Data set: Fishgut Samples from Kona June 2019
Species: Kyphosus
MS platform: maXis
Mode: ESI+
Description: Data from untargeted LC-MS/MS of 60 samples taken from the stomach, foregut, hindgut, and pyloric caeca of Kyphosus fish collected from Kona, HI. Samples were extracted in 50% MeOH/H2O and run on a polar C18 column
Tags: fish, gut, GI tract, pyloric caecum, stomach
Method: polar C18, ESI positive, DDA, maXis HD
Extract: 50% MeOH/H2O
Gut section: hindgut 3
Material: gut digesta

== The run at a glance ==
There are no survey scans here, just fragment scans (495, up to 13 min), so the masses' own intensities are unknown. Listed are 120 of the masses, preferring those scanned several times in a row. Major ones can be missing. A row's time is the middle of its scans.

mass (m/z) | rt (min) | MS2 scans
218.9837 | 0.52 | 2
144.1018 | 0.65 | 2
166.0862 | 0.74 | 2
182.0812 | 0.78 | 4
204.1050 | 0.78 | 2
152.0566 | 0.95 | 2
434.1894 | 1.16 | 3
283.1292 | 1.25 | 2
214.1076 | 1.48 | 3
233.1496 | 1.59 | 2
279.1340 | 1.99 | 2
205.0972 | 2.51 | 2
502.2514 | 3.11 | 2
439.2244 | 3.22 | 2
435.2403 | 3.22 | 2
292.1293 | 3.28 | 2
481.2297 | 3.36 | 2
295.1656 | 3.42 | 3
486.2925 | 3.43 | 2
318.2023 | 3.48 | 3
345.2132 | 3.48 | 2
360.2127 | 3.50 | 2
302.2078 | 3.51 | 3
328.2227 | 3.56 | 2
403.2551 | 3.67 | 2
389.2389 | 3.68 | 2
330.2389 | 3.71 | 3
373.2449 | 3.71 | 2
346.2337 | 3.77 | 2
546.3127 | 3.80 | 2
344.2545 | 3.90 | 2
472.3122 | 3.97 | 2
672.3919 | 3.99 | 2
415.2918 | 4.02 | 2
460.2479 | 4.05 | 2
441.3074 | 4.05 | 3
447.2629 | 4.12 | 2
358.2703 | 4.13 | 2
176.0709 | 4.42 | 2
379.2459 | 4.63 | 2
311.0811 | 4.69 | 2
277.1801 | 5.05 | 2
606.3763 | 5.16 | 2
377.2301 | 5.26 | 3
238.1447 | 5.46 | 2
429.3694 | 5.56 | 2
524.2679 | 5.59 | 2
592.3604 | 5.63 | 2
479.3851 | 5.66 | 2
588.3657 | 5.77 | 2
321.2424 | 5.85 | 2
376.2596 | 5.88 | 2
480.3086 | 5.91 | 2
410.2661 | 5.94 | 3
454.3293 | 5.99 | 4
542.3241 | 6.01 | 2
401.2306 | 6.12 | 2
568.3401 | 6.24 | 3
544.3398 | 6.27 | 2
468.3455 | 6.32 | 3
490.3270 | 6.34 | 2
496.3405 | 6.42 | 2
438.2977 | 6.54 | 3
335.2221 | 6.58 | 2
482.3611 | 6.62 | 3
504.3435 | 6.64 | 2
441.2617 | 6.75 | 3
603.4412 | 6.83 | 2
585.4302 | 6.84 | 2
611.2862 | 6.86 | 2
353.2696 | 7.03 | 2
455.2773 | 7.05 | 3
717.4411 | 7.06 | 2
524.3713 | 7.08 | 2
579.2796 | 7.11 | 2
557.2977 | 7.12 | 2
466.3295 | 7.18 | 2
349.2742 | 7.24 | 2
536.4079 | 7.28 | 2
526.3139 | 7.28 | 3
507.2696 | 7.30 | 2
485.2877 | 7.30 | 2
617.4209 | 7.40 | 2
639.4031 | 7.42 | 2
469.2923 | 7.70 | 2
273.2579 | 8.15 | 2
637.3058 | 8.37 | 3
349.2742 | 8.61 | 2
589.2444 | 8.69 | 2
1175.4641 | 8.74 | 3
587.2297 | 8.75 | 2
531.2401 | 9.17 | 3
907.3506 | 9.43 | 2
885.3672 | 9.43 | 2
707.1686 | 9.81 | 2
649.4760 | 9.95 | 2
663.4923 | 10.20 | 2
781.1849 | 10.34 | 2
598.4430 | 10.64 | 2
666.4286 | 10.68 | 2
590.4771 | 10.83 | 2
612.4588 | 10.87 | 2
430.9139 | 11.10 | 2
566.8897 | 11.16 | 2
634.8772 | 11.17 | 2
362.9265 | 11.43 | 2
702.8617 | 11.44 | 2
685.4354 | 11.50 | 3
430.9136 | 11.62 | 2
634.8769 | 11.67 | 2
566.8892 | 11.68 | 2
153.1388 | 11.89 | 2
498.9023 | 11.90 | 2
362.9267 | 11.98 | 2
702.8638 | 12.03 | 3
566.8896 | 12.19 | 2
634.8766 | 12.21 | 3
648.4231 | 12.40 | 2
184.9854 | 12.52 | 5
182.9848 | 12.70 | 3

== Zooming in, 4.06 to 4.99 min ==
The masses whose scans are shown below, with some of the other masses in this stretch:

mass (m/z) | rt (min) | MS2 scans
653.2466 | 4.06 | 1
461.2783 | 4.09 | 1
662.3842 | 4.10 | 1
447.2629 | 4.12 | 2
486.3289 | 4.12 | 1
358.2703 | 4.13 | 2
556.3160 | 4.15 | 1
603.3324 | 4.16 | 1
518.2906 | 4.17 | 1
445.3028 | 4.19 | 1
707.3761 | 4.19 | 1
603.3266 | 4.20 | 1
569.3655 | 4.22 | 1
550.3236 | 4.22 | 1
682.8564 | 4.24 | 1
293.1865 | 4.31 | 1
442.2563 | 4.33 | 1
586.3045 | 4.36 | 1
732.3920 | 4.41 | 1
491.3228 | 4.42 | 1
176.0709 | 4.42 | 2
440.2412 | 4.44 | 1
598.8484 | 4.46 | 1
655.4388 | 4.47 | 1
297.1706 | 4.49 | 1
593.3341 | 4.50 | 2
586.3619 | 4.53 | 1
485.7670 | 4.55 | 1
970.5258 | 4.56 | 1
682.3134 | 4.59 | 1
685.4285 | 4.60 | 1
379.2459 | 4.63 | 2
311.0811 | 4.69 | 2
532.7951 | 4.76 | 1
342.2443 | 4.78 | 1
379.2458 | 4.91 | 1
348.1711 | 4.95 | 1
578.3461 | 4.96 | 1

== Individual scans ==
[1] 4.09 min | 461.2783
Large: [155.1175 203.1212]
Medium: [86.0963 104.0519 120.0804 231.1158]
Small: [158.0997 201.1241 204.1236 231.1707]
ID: Small ions: 155.1175 C8H15N2O+, 120.0804 C8H10N+, 86.0963 C5H12N+. Often a marker: 120.0804 (phenylalanine immonium), 86.0963 (leucine or isoleucine immonium); isomers are possible.

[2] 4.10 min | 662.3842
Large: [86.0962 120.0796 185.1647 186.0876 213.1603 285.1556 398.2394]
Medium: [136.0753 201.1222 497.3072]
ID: Small ions: 136.0753 C8H10NO+, 86.0962 C5H12N+. Often a marker: 136.0753 (tyrosine immonium), 86.0962 (leucine or isoleucine immonium); isomers are possible.

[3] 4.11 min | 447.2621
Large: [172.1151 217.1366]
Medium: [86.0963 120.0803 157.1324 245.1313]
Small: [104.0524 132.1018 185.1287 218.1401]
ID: Small ions: 132.1018 C6H14NO2+, 120.0803 C8H10N+, 86.0963 C5H12N+. Often a marker: 120.0803 (phenylalanine immonium), 86.0963 (leucine or isoleucine immonium); isomers are possible.

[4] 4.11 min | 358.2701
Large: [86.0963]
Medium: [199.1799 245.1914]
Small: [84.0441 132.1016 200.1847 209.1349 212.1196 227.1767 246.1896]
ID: Likely formula C18H35N3O4 ([M+H]+, ion C18H36N3O4+). This scan alone may not settle the call.
Ranked candidates for C18H35N3O4 [M+H]+:
  12% Leu-leu-leu, CC(C)CC(N)C(=O)NC(CC(C)C)C(=O)NC(CC(C)C)C(=O)O
  3% Leu-Leu-Ile, CCC(C)C(NC(=O)C(CC(C)C)NC(=O)C(N)CC(C)C)C(=O)O
  3% Ile-Ile-Ile, CCC(C)C(N)C(=O)NC(C(=O)NC(C(=O)O)C(C)CC)C(C)CC
  82% other
Peak formulas, by exact mass:
  199.1799 C11H23N2O+ (loss of C7H13NO3)
  132.1016 C6H14NO2+
  86.0963 C5H12N+
  84.0441 C4H6NO+

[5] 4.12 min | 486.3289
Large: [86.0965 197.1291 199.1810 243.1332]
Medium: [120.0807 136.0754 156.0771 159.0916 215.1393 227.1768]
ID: Best ion formula, uncertain: C23H44N5O6+.
Peak formulas, by exact mass:
  243.1332 C11H19N2O4+
  215.1393 C10H19N2O3+
  199.1810 C11H23N2O+
  197.1291 C10H17N2O2+
  159.0916 C10H11N2+
  156.0771 C6H10N3O2+
  136.0754 C8H10NO+
  120.0807 C8H10N+
  86.0965 C5H12N+

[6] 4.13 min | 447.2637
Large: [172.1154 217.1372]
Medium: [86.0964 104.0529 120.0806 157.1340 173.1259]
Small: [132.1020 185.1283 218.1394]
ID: Formula candidates: C20H39N4O5S+, score 0.09. Small ions: 132.1020 C6H14NO2+, 120.0806 C8H10N+, 86.0964 C5H12N+. Often a marker: 120.0806 (phenylalanine immonium), 86.0964 (leucine or isoleucine immonium); isomers are possible.

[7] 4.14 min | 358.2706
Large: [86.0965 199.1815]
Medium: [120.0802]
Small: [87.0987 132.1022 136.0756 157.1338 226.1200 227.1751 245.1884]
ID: Likely formula C18H35N3O4 ([M+H]+, ion C18H36N3O4+).
Ranked candidates for C18H35N3O4 [M+H]+:
  15% Leu-leu-leu, CC(C)CC(N)C(=O)NC(CC(C)C)C(=O)NC(CC(C)C)C(=O)O
  4% Ile-Ile-Ile, CCC(C)C(N)C(=O)NC(C(=O)NC(C(=O)O)C(C)CC)C(C)CC
  81% other
Peak formulas, by exact mass:
  245.1884 C15H23N3+•
  227.1751 C12H23N2O2+ (loss of C6H13NO2)
  157.1338 C8H17N2O+
  136.0756 C8H10NO+
  132.1022 C6H14NO2+
  120.0802 C8H10N+
  86.0965 C5H12N+

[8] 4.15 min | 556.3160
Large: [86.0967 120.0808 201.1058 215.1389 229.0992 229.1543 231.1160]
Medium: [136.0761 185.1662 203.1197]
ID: Small ions: 120.0808 C8H10N+, 86.0967 C5H12N+. Often a marker: 120.0808 (phenylalanine immonium), 86.0967 (leucine or isoleucine immonium); isomers are possible.

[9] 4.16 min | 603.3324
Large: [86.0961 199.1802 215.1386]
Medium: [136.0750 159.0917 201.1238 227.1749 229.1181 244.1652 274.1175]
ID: Small ions: 159.0917 C10H11N2+, 86.0961 C5H12N+. Often a marker: 159.0917 (tryptophan immonium), 86.0961 (leucine or isoleucine immonium); isomers are possible.

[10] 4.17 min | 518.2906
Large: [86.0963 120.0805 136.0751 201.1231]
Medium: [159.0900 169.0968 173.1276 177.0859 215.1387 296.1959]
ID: Small ions: 169.0968 C8H13N2O2+, 136.0751 C8H10NO+, 120.0805 C8H10N+, 86.0963 C5H12N+. Often a marker: 136.0751 (tyrosine immonium), 120.0805 (phenylalanine immonium), 86.0963 (leucine or isoleucine immonium); isomers are possible.

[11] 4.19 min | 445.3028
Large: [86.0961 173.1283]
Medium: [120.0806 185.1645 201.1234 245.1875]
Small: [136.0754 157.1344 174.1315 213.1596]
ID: Likely formula C21H40N4O6 ([M+H]+, ion C21H41N4O6+).
Peak formulas, by exact mass:
  213.1596 C11H21N2O2+
  201.1234 C9H17N2O3+
  185.1645 C10H21N2O+
  173.1283 C8H17N2O2+
  136.0754 C8H10NO+
  120.0806 C8H10N+
  86.0961 C5H12N+

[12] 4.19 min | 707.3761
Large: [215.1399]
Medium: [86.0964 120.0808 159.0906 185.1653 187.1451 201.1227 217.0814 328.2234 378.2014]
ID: Best ion formula, uncertain: C37H51N6O8+.
Peak formulas, by exact mass:
  378.2014 C19H28N3O5+
  328.2234 C16H30N3O4+
  217.0814 C8H13N2O5+
  201.1227 C9H17N2O3+
  185.1653 C10H21N2O+
  159.0906 C10H11N2+
  120.0808 C8H10N+
  86.0964 C5H12N+

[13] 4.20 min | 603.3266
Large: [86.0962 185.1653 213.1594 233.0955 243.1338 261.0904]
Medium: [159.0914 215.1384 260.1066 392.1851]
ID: Small ions: 159.0914 C10H11N2+, 86.0962 C5H12N+. Often a marker: 159.0914 (tryptophan immonium), 86.0962 (leucine or isoleucine immonium); isomers are possible.

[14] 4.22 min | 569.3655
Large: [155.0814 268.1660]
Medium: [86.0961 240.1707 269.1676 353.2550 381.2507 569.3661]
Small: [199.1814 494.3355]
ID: Likely formula C27H48N6O7 ([M+H]+, ion C27H49N6O7+).
Peak formulas, by exact mass:
  569.3661 precursor
  381.2507 C21H35NO5+•
  353.2550 C18H33N4O3+
  268.1660 C13H22N3O3+
  240.1707 C12H22N3O2+
  155.0814 C7H11N2O2+
  86.0961 C5H12N+

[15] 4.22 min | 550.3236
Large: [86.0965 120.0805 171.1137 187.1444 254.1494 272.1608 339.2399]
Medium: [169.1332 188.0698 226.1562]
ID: Likely formula C27H43N5O7 ([M+H]+, ion C27H44N5O7+).
Peak formulas, by exact mass:
  339.2399 C19H33NO4+•
  272.1608 C12H22N3O4+
  254.1494 C12H20N3O3+
  188.0698 C11H10NO2+
  187.1444 C9H19N2O2+
  169.1332 C9H17N2O+
  120.0805 C8H10N+
  86.0965 C5H12N+

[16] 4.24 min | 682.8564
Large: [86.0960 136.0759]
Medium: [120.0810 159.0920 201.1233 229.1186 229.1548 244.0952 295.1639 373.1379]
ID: Small ions: 136.0759 C8H10NO+, 120.0810 C8H10N+, 86.0960 C5H12N+. Often a marker: 136.0759 (tyrosine immonium), 120.0810 (phenylalanine immonium), 86.0960 (leucine or isoleucine immonium); isomers are possible.

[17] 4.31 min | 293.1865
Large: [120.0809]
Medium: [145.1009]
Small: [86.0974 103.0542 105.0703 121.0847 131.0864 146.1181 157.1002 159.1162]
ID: Likely formula C16H24N2O3 ([M+H]+, ion C16H25N2O3+). Likely class: Carboxylic acids and derivatives.
Ranked candidates for C16H24N2O3 [M+H]+:
  12% COC(=O)C(CC(C)C)NC(=O)C(N)Cc1ccccc1
  4% CCC(C)C(NC(=O)C(N)Cc1ccccc1)C(=O)OC (in silico)
  84% other
Peak formulas, by exact mass:
  159.1162 C12H15+ (loss of C4H10N2O3)
  157.1002 C12H13+ (loss of C4H12N2O3)
  146.1181 C7H16NO2+ (loss of C9H9NO)
  145.1009 C11H13+ (loss of C5H12N2O3)
  120.0809 C8H10N+ (loss of C8H15NO3)
  105.0703 C8H9+ (loss of C8H16N2O3)
  103.0542 C8H7+ (loss of C8H18N2O3)

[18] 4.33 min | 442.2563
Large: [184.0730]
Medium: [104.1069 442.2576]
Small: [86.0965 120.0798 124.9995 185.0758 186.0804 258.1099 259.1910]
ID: Tentatively the lipid LPC 11:0;O (C19H40NO8P, [M+H]+).
Peak formulas, by exact mass:
  442.2576 precursor
  258.1099 C8H21NO6P+ (loss of C11H20O2)
  184.0730 C5H15NO4P+
  124.9995 C2H6O4P+
  120.0798 C8H10N+
  104.1069 C5H14NO+
  86.0965 C5H12N+

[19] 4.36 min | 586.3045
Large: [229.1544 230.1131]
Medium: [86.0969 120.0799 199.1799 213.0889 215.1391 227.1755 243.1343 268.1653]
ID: No annotation.

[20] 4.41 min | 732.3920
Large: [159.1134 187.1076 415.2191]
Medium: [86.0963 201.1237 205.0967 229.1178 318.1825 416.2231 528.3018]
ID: Small ions: 86.0963 C5H12N+. Often a marker: 86.0963 (leucine or isoleucine immonium); isomers are possible.

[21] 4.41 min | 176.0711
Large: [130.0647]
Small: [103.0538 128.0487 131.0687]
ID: [M+H]+ of C10H9NO2, probably Indole-3-acetic acid, O=C(O)Cc1c[nH]c2ccccc12.
Ranked candidates for C10H9NO2 [M+H]+:
  71% Indole-3-acetic acid, O=C(O)Cc1c[nH]c2ccccc12
  29% other
Peak formulas, by exact mass:
  130.0647 C9H8N+ indolylmethyl (quinolinium)
  103.0538 C8H7+ (loss of C2H3NO2)

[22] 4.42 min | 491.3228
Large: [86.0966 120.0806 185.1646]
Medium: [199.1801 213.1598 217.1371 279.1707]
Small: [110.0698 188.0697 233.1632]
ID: Likely formula C26H42N4O5 ([M+H]+, ion C26H43N4O5+).
Peak formulas, by exact mass:
  279.1707 C15H23N2O3+
  213.1598 C11H21N2O2+
  199.1801 C11H23N2O+
  188.0697 C11H10NO2+
  185.1646 C10H21N2O+
  120.0806 C8H10N+
  86.0966 C5H12N+

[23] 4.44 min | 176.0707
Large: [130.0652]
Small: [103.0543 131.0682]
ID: [M+H]+ of C10H9NO2, probably Indole-3-acetic acid, O=C(O)Cc1c[nH]c2ccccc12. Likely class: Indoles and derivatives.
Ranked candidates for C10H9NO2 [M+H]+:
  71% Indole-3-acetic acid, O=C(O)Cc1c[nH]c2ccccc12
  29% other
Peak formulas, by exact mass:
  130.0652 C9H8N+ indolylmethyl (quinolinium)
  103.0543 C8H7+ (loss of C2H3NO2)

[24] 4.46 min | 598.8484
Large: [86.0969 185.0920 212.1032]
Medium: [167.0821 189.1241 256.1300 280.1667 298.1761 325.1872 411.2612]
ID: No annotation.

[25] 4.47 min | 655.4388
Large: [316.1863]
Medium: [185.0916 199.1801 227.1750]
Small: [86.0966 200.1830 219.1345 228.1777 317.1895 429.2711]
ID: Small ions: 86.0966 C5H12N+.

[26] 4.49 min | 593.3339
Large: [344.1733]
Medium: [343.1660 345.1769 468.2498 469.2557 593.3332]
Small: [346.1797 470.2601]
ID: Likely formula C33H44N4O6 ([M+H]+, ion C33H45N4O6+). Likely class: Tetrapyrroles and derivatives.
Ranked candidates for C33H44N4O6 [M+H]+:
  16% CCC1=C(C)C(Cc2[nH]c(C=C3N=C(CC4NC(=O)C(C)C4CC)C(C)=C3CCC(=O)O)c(CCC(=O)O)c2C)NC1=O (in silico)
  84% other
Peak formulas, by exact mass:
  593.3332 precursor
  469.2557 C26H35N3O5+•
  468.2498 C26H34N3O5+ (loss of C7H11NO)
  344.1733 C19H24N2O4+•

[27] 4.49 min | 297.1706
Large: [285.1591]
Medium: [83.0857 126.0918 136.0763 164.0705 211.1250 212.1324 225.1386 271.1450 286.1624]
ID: Small ions: 83.0857 C6H11+.

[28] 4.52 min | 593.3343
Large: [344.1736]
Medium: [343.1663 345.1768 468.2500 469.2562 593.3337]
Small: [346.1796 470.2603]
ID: Likely formula C33H44N4O6 ([M+H]+, ion C33H45N4O6+).
Ranked candidates for C33H44N4O6 [M+H]+:
  16% CCC1=C(C)C(Cc2[nH]c(C=C3N=C(CC4NC(=O)C(C)C4CC)C(C)=C3CCC(=O)O)c(CCC(=O)O)c2C)NC1=O (in silico)
  84% other
Peak formulas, by exact mass:
  593.3337 precursor
  469.2562 C26H35N3O5+•
  344.1736 C19H24N2O4+•

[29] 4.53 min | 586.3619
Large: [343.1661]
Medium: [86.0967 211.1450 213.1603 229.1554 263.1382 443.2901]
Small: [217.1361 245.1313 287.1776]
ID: Composition C31H48N5O6+; not identified further. This scan alone may not settle the call.

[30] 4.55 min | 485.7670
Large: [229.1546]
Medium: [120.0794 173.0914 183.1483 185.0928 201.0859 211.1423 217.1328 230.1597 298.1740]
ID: Small ions: 173.0914 C7H13N2O3+.

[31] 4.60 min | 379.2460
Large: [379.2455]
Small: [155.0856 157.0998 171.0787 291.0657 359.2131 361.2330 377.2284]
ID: Best ion formula, uncertain: C20H36NaO5+.

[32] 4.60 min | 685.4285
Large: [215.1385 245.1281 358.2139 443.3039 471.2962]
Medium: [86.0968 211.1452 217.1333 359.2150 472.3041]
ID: Likely formula C36H56N6O7 ([M+H]+, ion C36H57N6O7+). Likely class: Polypeptides.
Peak formulas, by exact mass:
  472.3041 C28H42NO5+
  471.2962 C26H39N4O4+
  245.1281 C14H17N2O2+
  217.1333 C13H17N2O+
  215.1385 C10H19N2O3+
  86.0968 C5H12N+

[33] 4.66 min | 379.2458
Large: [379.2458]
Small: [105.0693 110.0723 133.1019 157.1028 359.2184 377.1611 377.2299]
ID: Best ion formula, uncertain: C20H36NaO5+. This scan alone may not settle the call.

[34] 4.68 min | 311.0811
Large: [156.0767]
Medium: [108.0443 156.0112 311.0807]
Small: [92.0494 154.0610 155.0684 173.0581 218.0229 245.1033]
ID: [M+H]+ of C12H14N4O4S, probably Sulfadimethoxine, COc1cc(NS(=O)(=O)c2ccc(N)cc2)nc(OC)n1.
Ranked candidates for C12H14N4O4S [M+H]+:
  79% Sulfadimethoxine, COc1cc(NS(=O)(=O)c2ccc(N)cc2)nc(OC)n1
  9% sulphamoprine, COc1cc(OC)nc(NS(=O)(=O)c2ccc(N)cc2)n1
  5% Sulfadoxine, COc1ncnc(NS(=O)(=O)c2ccc(N)cc2)c1OC
  7% other
Peak formulas, by exact mass:
  311.0807 precursor
  245.1033 C12H13N4O2+ (loss of H2O2S)
  218.0229 C6H8N3O4S+ (*S(=O)(=O)Nc1cc(OC)nc(OC)n1)
  156.0767 C6H10N3O2+ (*Nc1cc(OC)nc(OC)n1)
  156.0112 C6H6NO2S+ (*S(=O)(=O)c1ccc(N)cc1)
  154.0610 C6H8N3O2+ (*Nc1cc(OC)nc(OC)n1)
  108.0443 C6H6NO+
  92.0494 C6H6N+ (*c1ccc(N)cc1)

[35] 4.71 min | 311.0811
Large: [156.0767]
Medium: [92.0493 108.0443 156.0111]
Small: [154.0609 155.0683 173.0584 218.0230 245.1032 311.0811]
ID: [M+H]+ of C12H14N4O4S, probably Sulfadimethoxine, COc1cc(NS(=O)(=O)c2ccc(N)cc2)nc(OC)n1.
Ranked candidates for C12H14N4O4S [M+H]+:
  79% Sulfadimethoxine, COc1cc(NS(=O)(=O)c2ccc(N)cc2)nc(OC)n1
  9% sulphamoprine, COc1cc(OC)nc(NS(=O)(=O)c2ccc(N)cc2)n1
  5% Sulfadoxine, COc1ncnc(NS(=O)(=O)c2ccc(N)cc2)c1OC
  7% other
Peak formulas, by exact mass:
  311.0811 precursor
  245.1032 C12H13N4O2+ (loss of H2O2S)
  218.0230 C6H8N3O4S+ (*S(=O)(=O)Nc1cc(OC)nc(OC)n1)
  156.0767 C6H10N3O2+ (*Nc1cc(OC)nc(OC)n1)
  156.0111 C6H6NO2S+ (*S(=O)(=O)c1ccc(N)cc1)
  154.0609 C6H8N3O2+ (*Nc1cc(OC)nc(OC)n1)
  108.0443 C6H6NO+
  92.0493 C6H6N+ (*c1ccc(N)cc1)

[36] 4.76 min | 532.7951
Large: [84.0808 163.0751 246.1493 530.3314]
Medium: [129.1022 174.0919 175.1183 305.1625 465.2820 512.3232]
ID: Small ions: 129.1022 C6H13N2O+, 84.0808 C5H10N+. Often a marker: 84.0808 (lysine or pipecolate immonium); isomers are possible.

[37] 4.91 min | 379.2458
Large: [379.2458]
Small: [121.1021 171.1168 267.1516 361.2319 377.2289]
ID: Best ion formula, uncertain: C20H36NaO5+.

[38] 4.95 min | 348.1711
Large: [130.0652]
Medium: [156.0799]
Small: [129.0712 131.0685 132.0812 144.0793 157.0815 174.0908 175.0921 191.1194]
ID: Likely formula C21H21N3O2 ([M+H]+, ion C21H22N3O2+). Likely class: Indoles and derivatives.
Ranked candidates for C21H21N3O2 [M+H]+:
  14% O=C(Cc1c[nH]c2ccccc12)NC(CO)Cc1c[nH]c2ccccc12 (in silico)
  86% other
Peak formulas, by exact mass:
  174.0908 C11H12NO+ (loss of C10H10N2O)
  156.0799 C11H10N+ (loss of C10H12N2O2)
  130.0652 C9H8N+

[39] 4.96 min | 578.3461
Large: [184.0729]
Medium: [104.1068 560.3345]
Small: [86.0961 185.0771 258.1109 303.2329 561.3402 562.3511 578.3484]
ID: Level 3: related to LPC 18:2, with +C2H2O2 (+58.0055 Da). 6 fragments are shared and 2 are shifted. Formula C28H52NO9P, [M+H]+.
Peak formulas, by exact mass:
  578.3484 precursor
  560.3345 C28H51NO8P+ (loss of H2O)
  184.0729 C5H15NO4P+
  104.1068 C5H14NO+
  86.0961 C5H12N+

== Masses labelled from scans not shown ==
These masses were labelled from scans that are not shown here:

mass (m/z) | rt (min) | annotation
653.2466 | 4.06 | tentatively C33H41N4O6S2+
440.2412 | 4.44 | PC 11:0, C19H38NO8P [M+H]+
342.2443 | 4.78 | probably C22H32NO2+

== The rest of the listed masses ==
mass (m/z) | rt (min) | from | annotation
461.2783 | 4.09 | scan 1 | unassigned
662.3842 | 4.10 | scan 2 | unassigned
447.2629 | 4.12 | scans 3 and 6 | unassigned
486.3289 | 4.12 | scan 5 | tentatively C23H44N5O6+
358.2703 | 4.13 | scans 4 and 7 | probably C18H35N3O4 [M+H]+
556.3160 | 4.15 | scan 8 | unassigned
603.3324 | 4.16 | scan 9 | unassigned
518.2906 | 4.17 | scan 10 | unassigned
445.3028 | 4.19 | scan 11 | probably C21H40N4O6 [M+H]+
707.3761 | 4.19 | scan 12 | tentatively C37H51N6O8+
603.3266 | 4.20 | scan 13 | unassigned
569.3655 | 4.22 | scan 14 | probably C27H48N6O7 [M+H]+
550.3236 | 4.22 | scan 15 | probably C27H43N5O7 [M+H]+
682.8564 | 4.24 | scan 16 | unassigned
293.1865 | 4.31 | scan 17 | probably C16H24N2O3 [M+H]+
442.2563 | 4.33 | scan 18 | tentatively LPC 11:0;O, C19H40NO8P [M+H]+
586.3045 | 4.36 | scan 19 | unassigned
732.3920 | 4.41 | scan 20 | unassigned
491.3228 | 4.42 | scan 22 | probably C26H42N4O5 [M+H]+
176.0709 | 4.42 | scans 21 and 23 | likely Indole-3-acetic acid, C10H9NO2 [M+H]+
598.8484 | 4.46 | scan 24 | unassigned
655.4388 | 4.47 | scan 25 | unassigned
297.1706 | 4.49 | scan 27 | unassigned
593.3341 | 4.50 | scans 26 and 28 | probably C33H44N4O6 [M+H]+
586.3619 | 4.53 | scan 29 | probably C31H48N5O6+
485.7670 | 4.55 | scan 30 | unassigned
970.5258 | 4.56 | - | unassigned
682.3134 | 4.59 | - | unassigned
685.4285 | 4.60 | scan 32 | probably C36H56N6O7 [M+H]+
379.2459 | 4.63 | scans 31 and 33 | tentatively C20H36NaO5+
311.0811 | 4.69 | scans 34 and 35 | likely Sulfadimethoxine, C12H14N4O4S [M+H]+, often an added standard
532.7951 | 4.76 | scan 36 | unassigned
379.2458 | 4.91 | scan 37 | tentatively C20H36NaO5+
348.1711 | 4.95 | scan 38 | probably C21H21N3O2 [M+H]+
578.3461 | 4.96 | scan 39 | probably C28H52NO9P [M+H]+